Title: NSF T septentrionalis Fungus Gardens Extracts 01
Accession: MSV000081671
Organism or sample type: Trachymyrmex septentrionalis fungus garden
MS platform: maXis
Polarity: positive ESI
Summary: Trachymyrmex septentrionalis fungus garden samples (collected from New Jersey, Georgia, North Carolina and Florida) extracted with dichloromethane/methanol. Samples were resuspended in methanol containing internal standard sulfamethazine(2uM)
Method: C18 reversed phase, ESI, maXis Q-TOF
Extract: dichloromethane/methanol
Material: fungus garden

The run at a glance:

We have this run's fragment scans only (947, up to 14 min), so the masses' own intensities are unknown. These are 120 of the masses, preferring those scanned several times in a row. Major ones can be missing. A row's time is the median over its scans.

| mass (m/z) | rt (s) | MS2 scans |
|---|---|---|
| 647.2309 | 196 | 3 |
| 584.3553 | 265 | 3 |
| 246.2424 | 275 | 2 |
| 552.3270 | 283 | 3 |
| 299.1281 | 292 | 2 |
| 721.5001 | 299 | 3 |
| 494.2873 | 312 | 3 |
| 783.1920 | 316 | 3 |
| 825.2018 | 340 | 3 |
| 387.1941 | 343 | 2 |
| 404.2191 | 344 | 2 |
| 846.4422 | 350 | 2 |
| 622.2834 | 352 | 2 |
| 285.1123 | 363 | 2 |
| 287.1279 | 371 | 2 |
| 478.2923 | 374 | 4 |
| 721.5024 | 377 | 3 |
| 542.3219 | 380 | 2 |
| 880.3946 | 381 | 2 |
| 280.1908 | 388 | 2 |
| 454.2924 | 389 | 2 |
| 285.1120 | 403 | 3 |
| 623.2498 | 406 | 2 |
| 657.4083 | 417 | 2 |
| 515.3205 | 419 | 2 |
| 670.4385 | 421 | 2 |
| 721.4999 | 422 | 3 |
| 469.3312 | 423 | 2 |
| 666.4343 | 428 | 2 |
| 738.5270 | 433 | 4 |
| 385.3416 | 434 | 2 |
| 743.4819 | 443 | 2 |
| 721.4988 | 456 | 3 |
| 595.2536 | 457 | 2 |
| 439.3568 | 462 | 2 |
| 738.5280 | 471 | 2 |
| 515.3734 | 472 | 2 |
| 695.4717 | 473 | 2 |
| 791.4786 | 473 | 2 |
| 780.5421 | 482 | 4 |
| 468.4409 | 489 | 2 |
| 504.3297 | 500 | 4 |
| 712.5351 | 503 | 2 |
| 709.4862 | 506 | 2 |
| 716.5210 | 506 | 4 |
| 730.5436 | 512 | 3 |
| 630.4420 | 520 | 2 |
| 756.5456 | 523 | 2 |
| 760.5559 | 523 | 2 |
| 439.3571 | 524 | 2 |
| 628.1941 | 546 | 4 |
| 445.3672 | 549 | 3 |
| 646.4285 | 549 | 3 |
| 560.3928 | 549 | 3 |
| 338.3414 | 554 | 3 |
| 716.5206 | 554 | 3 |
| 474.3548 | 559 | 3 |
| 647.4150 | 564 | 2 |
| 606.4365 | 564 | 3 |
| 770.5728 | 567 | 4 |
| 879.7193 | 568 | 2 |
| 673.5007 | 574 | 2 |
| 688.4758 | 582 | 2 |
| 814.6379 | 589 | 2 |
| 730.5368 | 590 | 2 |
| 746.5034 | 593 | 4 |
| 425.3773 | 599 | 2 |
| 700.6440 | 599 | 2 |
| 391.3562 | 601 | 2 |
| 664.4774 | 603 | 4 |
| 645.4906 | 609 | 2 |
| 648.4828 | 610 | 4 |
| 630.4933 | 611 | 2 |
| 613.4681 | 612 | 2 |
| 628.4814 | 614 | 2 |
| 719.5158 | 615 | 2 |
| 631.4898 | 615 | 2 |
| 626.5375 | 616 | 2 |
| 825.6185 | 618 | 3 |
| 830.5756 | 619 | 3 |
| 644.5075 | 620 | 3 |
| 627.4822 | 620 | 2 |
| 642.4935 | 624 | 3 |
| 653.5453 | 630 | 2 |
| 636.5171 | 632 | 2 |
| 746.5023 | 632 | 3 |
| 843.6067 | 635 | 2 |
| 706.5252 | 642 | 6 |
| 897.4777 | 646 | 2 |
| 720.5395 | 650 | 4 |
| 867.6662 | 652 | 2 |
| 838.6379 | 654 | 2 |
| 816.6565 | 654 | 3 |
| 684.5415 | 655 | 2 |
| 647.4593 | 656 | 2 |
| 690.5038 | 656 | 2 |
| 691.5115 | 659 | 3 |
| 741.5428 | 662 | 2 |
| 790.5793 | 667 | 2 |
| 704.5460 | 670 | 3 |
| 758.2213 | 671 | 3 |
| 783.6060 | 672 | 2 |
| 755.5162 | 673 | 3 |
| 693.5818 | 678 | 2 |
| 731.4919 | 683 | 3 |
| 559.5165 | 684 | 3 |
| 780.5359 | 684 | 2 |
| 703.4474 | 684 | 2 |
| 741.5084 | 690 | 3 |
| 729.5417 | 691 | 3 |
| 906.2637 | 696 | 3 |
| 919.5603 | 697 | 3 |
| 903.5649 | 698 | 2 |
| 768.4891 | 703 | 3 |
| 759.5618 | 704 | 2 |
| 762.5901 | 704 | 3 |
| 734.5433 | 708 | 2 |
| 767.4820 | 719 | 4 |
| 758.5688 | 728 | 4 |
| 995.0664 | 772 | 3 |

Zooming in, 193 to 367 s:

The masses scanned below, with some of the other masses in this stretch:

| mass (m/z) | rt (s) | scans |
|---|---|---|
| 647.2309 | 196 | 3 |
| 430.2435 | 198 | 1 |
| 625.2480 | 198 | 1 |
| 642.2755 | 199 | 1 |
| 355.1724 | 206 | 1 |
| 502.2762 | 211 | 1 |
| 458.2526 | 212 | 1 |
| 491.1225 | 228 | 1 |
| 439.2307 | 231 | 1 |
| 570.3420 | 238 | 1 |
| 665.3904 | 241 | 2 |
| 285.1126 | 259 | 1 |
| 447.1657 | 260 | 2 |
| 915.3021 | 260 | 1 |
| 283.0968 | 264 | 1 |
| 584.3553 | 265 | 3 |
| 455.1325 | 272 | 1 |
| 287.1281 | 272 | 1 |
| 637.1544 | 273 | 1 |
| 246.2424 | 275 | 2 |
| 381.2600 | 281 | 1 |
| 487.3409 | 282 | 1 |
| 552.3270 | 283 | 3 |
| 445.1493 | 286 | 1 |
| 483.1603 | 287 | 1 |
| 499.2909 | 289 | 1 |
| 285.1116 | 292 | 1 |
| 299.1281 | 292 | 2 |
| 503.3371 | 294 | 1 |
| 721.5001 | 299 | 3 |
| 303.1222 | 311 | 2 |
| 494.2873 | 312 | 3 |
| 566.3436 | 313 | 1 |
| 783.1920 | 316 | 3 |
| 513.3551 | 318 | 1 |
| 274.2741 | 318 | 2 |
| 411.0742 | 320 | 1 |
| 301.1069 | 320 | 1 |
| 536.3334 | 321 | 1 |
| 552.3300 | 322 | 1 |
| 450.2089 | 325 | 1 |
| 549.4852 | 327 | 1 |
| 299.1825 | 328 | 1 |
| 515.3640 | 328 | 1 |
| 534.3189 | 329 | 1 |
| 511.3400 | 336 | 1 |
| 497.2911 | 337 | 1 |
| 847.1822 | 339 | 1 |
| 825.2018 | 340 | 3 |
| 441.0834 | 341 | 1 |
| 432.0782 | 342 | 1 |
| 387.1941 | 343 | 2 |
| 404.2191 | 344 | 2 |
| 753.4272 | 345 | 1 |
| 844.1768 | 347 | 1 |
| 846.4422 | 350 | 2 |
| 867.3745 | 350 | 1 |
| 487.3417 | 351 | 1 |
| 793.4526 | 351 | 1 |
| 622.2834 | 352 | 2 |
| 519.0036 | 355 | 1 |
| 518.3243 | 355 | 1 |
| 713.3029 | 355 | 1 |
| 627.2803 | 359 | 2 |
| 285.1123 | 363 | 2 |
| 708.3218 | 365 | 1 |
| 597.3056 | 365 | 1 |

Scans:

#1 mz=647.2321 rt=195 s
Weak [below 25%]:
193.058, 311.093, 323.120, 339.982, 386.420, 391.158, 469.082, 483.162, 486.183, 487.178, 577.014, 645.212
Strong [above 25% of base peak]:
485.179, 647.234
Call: Composition C30H40NaO14+; not identified further. This scan alone may not settle the call. Confidence 0.95.
Peak formulas, by exact mass:
- 483.162 = C24H28NaO9+
- 487.178 = C20H32NaO12+
- 647.234 = C30H40NaO14+ (precursor)

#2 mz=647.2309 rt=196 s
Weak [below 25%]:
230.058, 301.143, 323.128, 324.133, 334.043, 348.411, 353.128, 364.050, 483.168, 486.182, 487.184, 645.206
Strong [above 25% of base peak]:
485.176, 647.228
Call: Likely formula C30H40O14 ([M+Na]+, ion C30H40NaO14+). Confidence 0.79.
Peak formulas, by exact mass:
- 301.143 = C18H21O4+
- 323.128 = C20H19O4+
- 483.168 = C17H32NaO14+
- 485.176 = C24H30NaO9+
- 647.228 = C30H40NaO14+ (precursor)

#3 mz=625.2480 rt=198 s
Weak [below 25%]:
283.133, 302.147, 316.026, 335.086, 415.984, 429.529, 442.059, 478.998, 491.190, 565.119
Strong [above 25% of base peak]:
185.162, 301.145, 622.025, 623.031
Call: Elutes with scan 2, and together they fit one molecule, C30H40O14, as [M+Na]+ there and [M+H]+ here. That would make the ion C30H41O14+.

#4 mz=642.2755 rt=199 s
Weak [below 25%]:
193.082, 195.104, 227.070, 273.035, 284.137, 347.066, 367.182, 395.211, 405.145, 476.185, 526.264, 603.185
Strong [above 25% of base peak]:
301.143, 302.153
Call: Elutes with scan 2, and together they fit one molecule, C30H40O14, as [M+Na]+ there and [M+NH4]+ here. So this ion is probably C30H44NO14+.
Peak formulas, by exact mass:
- 195.104 = C14H13N+•
- 227.070 = C14H11O3+
- 301.143 = C18H21O4+
- 302.153 = C21H20NO+
- 395.211 = C24H29NO4+•
- 526.264 = C26H40NO10+

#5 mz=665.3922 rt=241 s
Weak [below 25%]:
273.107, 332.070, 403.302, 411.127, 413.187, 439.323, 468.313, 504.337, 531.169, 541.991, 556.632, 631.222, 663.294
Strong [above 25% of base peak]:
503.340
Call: Best ion formula, uncertain: C36H57O11+. This scan alone may not settle the call.

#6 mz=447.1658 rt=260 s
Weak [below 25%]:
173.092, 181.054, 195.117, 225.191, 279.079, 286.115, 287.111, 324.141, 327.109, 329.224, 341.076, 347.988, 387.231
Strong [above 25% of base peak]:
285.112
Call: Likely formula C23H26O9 ([M+H]+, ion C23H27O9+). This scan alone may not settle the call. Confidence 0.83.
Peak formulas, by exact mass:
- 195.117 = C15H15+
- 285.112 = C17H17O4+
- 287.111 = C13H19O7+

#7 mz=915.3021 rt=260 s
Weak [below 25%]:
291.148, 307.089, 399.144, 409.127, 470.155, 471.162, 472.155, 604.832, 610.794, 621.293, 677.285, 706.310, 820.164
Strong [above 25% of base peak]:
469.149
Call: Likely formula C23H26O9 ([2M+Na]+, ion C46H52NaO18+). This ion alone may not settle the call. Confidence 0.77.
Peak formulas, by exact mass:
- 399.144 = C22H23O7+
- 471.162 = C23H28NaO9+

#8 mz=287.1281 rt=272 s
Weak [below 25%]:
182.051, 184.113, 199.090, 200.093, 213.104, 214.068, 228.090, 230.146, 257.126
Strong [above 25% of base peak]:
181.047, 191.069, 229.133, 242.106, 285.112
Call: Best ion formula, uncertain: C17H19O4+. This scan alone may not settle the call. Much of the strong signal is not assigned to this ion.

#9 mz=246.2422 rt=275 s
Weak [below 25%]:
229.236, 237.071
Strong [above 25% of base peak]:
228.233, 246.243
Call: Likely formula C14H31NO2 ([M+H]+, ion C14H32NO2+). Confidence 0.72.
Peak formulas, by exact mass:
- 228.233 = C14H30NO+
- 246.243 = C14H32NO2+ (precursor)

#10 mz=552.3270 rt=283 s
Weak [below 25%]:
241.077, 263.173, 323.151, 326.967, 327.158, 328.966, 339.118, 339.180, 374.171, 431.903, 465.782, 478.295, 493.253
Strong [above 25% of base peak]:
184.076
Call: Best ion formula, uncertain: C26H51NO9P+. This scan alone may not settle the call.

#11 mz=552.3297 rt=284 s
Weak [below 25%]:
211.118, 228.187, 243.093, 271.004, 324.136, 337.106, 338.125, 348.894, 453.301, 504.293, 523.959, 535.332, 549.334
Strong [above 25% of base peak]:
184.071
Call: Best ion formula, uncertain: C26H51NO9P+. This scan alone may not settle the call.

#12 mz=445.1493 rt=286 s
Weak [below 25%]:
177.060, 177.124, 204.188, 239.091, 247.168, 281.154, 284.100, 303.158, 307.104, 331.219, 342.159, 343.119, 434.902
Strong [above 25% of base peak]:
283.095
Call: Best ion formula, uncertain: C23H25O9+.

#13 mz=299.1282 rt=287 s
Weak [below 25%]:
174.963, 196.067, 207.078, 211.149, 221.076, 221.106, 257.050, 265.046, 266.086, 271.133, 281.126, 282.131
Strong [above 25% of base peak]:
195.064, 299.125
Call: Likely formula C18H18O4 ([M+H]+, ion C18H19O4+). This scan alone may not settle the call. Confidence 0.87.
Possible structures for C18H18O4 [M+H]+ (probability):
- 3-phenyl-1-(2,4,6-trimethoxyphenyl)prop-2-en-1-one, COc1cc(OC)c(C(=O)C=Cc2ccccc2)c(OC)c1, p=0.14
- other, p=0.86
Peak formulas, by exact mass:
- 195.064 = C10H11O4+
- 211.149 = C16H19+
- 271.133 = C17H19O3+
- 299.125 = C18H19O4+ (precursor)

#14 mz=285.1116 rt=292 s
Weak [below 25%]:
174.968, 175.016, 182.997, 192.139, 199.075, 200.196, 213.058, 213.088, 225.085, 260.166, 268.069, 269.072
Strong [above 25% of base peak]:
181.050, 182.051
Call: Best ion formula, uncertain: C17H17O4+. Much of the strong signal is not assigned to this ion.

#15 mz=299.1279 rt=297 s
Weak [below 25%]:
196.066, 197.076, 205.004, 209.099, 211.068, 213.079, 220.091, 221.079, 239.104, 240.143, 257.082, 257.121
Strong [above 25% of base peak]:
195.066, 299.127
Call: Composition C18H19O4+; not identified further. This scan alone may not settle the call.

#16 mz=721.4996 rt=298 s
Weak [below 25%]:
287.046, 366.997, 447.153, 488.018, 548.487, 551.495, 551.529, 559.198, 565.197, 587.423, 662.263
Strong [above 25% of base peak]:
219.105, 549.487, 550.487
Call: Likely formula C38H73O10P ([M+H]+, ion C38H74O10P+).

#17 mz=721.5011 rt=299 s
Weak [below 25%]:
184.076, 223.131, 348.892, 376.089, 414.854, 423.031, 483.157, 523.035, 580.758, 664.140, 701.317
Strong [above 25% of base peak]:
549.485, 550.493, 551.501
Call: Best ion formula, uncertain: C38H74O10P+.

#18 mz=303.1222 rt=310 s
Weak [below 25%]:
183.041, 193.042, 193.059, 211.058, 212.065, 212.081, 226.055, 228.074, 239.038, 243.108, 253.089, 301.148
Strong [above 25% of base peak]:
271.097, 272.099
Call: Likely formula C17H18O5 ([M+H]+, ion C17H19O5+). Confidence 0.71.
Peak formulas, by exact mass:
- 271.097 = C16H15O4+

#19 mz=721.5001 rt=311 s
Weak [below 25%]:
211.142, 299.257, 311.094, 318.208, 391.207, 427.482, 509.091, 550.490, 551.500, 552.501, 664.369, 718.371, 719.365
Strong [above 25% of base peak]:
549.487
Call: Best ion formula, uncertain: C38H74O10P+.
Peak formulas, by exact mass:
- 299.257 = C18H35O3+
- 549.487 = C35H65O4+
- 551.500 = C35H67O4+

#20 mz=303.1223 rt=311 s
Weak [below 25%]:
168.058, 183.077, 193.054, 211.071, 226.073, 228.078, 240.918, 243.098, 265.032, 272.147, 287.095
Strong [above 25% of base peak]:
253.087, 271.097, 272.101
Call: Composition C17H19O5+; not identified further. Confidence 0.94.
Possible structures for C17H18O5 [M+H]+ (probability):
- COc1ccc(C=Cc2cc(OC)c(O)c(OC)c2)cc1O, p=0.06
- COc1cc2c(cc1O)-c1c(cc(O)c(OC)c1OC)CC2, p=0.05
- 4-[(Z)-2-(3,4,5-trimethoxyphenyl)ethenyl]benzene-1,2-diol, COc1cc(C=Cc2ccc(O)c(O)c2)cc(OC)c1OC, p=0.04
- other, p=0.85
Peak formulas, by exact mass:
- 228.078 = C14H12O3+•
- 253.087 = C16H13O3+
- 271.097 = C16H15O4+

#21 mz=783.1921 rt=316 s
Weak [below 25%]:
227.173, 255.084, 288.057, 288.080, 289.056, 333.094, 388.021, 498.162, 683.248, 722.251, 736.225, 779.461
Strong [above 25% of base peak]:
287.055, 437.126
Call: Best ion formula, uncertain: C41H35O16+. This ion alone may not settle the call. Confidence 0.67.
Peak formulas, by exact mass:
- 287.055 = C15H11O6+
- 289.056 = C11H13O9+

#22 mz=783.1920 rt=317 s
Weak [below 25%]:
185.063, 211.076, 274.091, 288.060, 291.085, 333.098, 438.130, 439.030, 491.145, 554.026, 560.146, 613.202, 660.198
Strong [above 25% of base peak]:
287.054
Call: Best ion formula, uncertain: C41H35O16+. This ion alone may not settle the call. Confidence 0.66.
Peak formulas, by exact mass:
- 211.076 = C14H11O2+
- 287.054 = C15H11O6+
- 291.085 = C15H15O6+
- 438.130 = C24H22O8+•
- 439.030 = C21H11O11+
- 560.146 = C34H24O8+•
- 660.198 = C39H32O10+•

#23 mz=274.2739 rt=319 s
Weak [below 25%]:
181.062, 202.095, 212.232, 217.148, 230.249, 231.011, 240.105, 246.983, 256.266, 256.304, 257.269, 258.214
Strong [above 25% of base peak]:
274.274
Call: Composition C16H36NO2+; not identified further. This scan alone may not settle the call.

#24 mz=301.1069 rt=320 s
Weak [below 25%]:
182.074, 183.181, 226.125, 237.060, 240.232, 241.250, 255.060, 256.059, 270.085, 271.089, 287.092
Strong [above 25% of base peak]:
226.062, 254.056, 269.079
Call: Likely formula C17H16O5 ([M+H]+, ion C17H17O5+).

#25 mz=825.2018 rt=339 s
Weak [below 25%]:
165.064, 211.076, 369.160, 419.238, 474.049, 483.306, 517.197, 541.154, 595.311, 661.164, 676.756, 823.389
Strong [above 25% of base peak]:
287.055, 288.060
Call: Best ion formula, uncertain: C43H37O17+. This scan alone may not settle the call.

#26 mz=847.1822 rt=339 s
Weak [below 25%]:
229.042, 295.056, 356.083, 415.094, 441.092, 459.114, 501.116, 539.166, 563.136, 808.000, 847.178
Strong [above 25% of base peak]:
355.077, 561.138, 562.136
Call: [M+Na]+ of C43H36O17; a weak lead is CC(=O)OC1C(COC(=O)C=Cc2ccc(O)cc2)OC(Oc2c(-c3ccc(O)cc3)oc3cc(O)cc(O)c3c2=O)C(OC(=O)C=Cc2ccc(O)cc2)C1OC(C)=O or something close to it. Confidence 0.51. Likely class: Flavonoids.
Possible structures for C43H36O17 [M+Na]+ (probability):
- CC(=O)OC1C(COC(=O)C=Cc2ccc(O)cc2)OC(Oc2c(-c3ccc(O)cc3)oc3cc(O)cc(O)c3c2=O)C(OC(=O)C=Cc2ccc(O)cc2)C1OC(C)=O, p=0.37
- CC(=O)OC1C(Oc2c(-c3ccc(O)cc3)oc3cc(O)cc(O)c3c2=O)OC(COC(=O)C=Cc2ccc(O)cc2)C(OC(=O)C=Cc2ccc(O)cc2)C1OC(C)=O, p=0.14
- CC(=O)OCC1OC(Oc2c(-c3ccc(O)cc3)oc3cc(O)cc(O)c3c2=O)C(OC(=O)C=Cc2ccc(O)cc2)C(OC(C)=O)C1OC(=O)C=Cc1ccc(O)cc1, p=0.13
- other, p=0.36
Peak formulas, by exact mass:
- 355.077 = C17H16NaO7+
- 539.166 = C30H28NaO8+
- 562.136 = C35H23NaO6+•
- 847.178 = C43H36NaO17+ (precursor)

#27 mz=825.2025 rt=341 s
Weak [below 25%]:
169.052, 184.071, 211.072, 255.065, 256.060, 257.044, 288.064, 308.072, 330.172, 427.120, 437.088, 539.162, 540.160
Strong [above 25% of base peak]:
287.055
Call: Appears at about the same time as scan 26, and together they fit one molecule, C43H36O17, as [M+Na]+ there and [M+H]+ here. The ion is then C43H37O17+.
Possible structures for C43H36O17 [M+H]+ (probability):
- CC(=O)OC1C(COC(=O)C=Cc2ccc(O)cc2)OC(Oc2c(-c3ccc(O)cc3)oc3cc(O)cc(O)c3c2=O)C(OC(=O)C=Cc2ccc(O)cc2)C1OC(C)=O, p=0.38
- CC(=O)OCC1OC(Oc2c(-c3ccc(O)cc3)oc3cc(O)cc(O)c3c2=O)C(OC(=O)C=Cc2ccc(O)cc2)C(OC(C)=O)C1OC(=O)C=Cc1ccc(O)cc1, p=0.17
- CC(=O)OC1C(Oc2c(-c3ccc(O)cc3)oc3cc(O)cc(O)c3c2=O)OC(COC(=O)C=Cc2ccc(O)cc2)C(OC(=O)C=Cc2ccc(O)cc2)C1OC(C)=O, p=0.09
- CC(=O)OC1C(Oc2cc(O)c3c(=O)c(O)c(-c4ccc(O)cc4)oc3c2)OC(COC(=O)C=Cc2ccc(O)cc2)C(OC(=O)C=Cc2ccc(O)cc2)C1OC(C)=O, p=0.05
- other, p=0.31
Peak formulas, by exact mass:
- 255.065 = C15H11O4+
- 257.044 = C14H9O5+
- 287.055 = C15H11O6+
- 437.088 = C23H17O9+
- 540.160 = C28H28O11+•

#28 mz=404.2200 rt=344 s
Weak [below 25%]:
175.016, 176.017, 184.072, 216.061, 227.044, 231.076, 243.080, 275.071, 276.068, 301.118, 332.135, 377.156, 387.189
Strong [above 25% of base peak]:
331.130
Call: Reads as metal adduct ion. Confidence 0.57.

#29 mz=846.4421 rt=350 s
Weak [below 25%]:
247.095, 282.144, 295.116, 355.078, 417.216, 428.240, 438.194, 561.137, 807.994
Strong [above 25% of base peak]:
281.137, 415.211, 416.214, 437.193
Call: Best ion formula, uncertain: C48H64NO12+. This ion alone may not settle the call.

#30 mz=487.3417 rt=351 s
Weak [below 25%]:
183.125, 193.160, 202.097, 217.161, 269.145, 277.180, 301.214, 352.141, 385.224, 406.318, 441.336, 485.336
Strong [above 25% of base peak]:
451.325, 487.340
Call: Best ion formula, uncertain: C30H47O5+. Much of the strong signal is not assigned to this ion.

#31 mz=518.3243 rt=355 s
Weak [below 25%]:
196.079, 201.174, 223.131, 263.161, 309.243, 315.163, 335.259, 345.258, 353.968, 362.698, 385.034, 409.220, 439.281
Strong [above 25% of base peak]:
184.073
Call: Likely formula C26H48NO7P ([M+H]+, ion C26H49NO7P+). Confidence 0.78. Likely class: Glycerophospholipids.
Peak formulas, by exact mass:
- 184.073 = C5H15NO4P+
- 309.243 = C19H33O3+
- 335.259 = C21H35O3+
- 439.281 = C21H44O7P+

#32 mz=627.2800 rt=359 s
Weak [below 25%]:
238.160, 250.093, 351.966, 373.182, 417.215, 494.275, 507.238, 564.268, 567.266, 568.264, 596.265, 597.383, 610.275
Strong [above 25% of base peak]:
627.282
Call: Best ion formula, uncertain: C35H39N4O7+. This scan alone may not settle the call.

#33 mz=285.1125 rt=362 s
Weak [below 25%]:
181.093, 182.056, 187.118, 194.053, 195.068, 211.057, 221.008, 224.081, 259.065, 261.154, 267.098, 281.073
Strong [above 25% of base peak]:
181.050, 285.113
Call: Likely formula C17H16O4 ([M+H]+, ion C17H17O4+). This scan alone may not settle the call. Confidence 0.76.
Possible structures for C17H16O4 [M+H]+ (probability):
- Alpinetin Methyl Ether, COc1cc(OC)c2c(c1)OC(c1ccccc1)CC2=O, p=0.12
- other, p=0.88
Peak formulas, by exact mass:
- 181.050 = C9H9O4+
- 285.113 = C17H17O4+ (precursor)

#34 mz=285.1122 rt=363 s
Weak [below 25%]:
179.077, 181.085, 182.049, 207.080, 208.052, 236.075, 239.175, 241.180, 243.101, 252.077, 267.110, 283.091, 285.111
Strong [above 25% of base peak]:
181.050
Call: Likely formula C17H16O4 ([M+H]+, ion C17H17O4+).

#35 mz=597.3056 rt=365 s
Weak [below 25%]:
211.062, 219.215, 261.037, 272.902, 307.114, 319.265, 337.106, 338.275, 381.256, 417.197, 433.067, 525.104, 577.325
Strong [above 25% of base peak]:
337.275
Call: Best ion formula, uncertain: C27H50O12P+. This scan alone may not settle the call.

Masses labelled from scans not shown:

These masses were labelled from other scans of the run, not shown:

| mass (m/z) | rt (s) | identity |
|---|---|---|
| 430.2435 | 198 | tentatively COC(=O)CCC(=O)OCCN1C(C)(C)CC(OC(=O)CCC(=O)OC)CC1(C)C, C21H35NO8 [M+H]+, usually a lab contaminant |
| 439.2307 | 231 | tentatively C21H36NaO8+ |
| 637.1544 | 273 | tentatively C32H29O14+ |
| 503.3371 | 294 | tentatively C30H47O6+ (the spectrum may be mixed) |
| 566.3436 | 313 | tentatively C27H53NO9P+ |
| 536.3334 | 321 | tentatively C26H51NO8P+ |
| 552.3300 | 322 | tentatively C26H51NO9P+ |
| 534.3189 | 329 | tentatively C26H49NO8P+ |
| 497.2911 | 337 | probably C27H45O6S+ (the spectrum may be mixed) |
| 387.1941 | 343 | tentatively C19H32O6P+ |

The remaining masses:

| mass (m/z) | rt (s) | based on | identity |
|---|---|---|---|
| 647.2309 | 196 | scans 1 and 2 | probably C30H40O14 [M+Na]+ |
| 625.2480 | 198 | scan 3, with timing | probably [M+H]+ of the molecule that gives 647.2309 (C30H40O14) |
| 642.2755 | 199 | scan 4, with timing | probably [M+NH4]+ of the molecule that gives 647.2309 (C30H40O14) |
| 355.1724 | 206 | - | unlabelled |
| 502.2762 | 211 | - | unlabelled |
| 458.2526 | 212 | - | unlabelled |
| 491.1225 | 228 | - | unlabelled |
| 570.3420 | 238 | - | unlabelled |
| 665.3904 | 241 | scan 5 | tentatively C36H57O11+ |
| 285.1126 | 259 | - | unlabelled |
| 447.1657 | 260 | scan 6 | probably C23H26O9 [M+H]+ |
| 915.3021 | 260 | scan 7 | probably C23H26O9 [2M+Na]+ |
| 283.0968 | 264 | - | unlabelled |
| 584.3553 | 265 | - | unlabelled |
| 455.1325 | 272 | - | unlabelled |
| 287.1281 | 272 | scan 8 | tentatively C17H19O4+ (the spectrum may be mixed) |
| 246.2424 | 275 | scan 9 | probably C14H31NO2 [M+H]+ |
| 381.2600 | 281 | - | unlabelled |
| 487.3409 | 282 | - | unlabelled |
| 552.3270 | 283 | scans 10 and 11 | tentatively C26H51NO9P+ |
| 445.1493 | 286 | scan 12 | tentatively C23H25O9+ |
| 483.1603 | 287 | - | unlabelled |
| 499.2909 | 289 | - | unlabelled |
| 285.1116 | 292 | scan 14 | tentatively C17H17O4+ (the spectrum may be mixed) |
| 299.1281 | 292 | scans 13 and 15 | probably C18H18O4 [M+H]+ |
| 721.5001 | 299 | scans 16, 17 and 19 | probably C38H73O10P [M+H]+ |
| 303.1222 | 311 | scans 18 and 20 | probably C17H18O5 [M+H]+ |
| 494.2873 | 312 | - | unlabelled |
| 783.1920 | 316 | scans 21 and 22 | tentatively C41H35O16+ |
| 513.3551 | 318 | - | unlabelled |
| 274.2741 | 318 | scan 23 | probably C16H36NO2+ |
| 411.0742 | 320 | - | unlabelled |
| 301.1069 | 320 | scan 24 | probably C17H16O5 [M+H]+ |
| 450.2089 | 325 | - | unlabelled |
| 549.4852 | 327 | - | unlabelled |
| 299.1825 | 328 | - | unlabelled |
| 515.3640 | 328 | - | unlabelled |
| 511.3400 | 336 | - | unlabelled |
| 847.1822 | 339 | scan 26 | tentatively CC(=O)OC1C(COC(=O)C=Cc2ccc(O)cc2)OC(Oc2c(-c3ccc(O)cc3)oc3cc(O)cc(O)c3c2=O)C(OC(=O)C=Cc2ccc(O)cc2)C1OC(C)=O or an isomer, C43H36O17 [M+Na]+ |
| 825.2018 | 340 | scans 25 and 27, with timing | probably [M+H]+ of the molecule that gives 847.1822 (C43H36O17) |
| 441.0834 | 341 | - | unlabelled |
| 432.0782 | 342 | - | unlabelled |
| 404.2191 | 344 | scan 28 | probably a metal adduct ion |
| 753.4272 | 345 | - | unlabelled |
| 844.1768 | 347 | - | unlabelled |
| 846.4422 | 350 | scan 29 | tentatively C48H64NO12+ |
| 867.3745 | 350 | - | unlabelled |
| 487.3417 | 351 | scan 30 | tentatively C30H47O5+ (the spectrum may be mixed) |
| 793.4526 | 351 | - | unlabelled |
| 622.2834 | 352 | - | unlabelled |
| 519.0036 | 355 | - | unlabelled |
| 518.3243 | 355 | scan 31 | probably C26H48NO7P [M+H]+ |
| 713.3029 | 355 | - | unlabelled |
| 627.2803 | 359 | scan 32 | tentatively C35H39N4O7+ |
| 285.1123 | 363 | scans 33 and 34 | probably C17H16O4 [M+H]+ |
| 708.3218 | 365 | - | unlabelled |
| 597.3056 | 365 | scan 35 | tentatively C27H50O12P+ |

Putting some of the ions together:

- At 196 s, 3 masses probably come from one molecule, C30H40O14: 647.2309 [M+Na]+, 625.2480 [M+H]+ and 642.2755 [M+NH4]+.
- At 339 s, 2 masses probably come from one molecule, tentatively CC(=O)OC1C(COC(=O)C=Cc2ccc(O)cc2)OC(Oc2c(-c3ccc(O)cc3)oc3cc(O)cc(O)c3c2=O)C(OC(=O)C=Cc2ccc(O)cc2)C1OC(C)=O or an isomer (C43H36O17): 847.1822 [M+Na]+ and 825.2018 [M+H]+.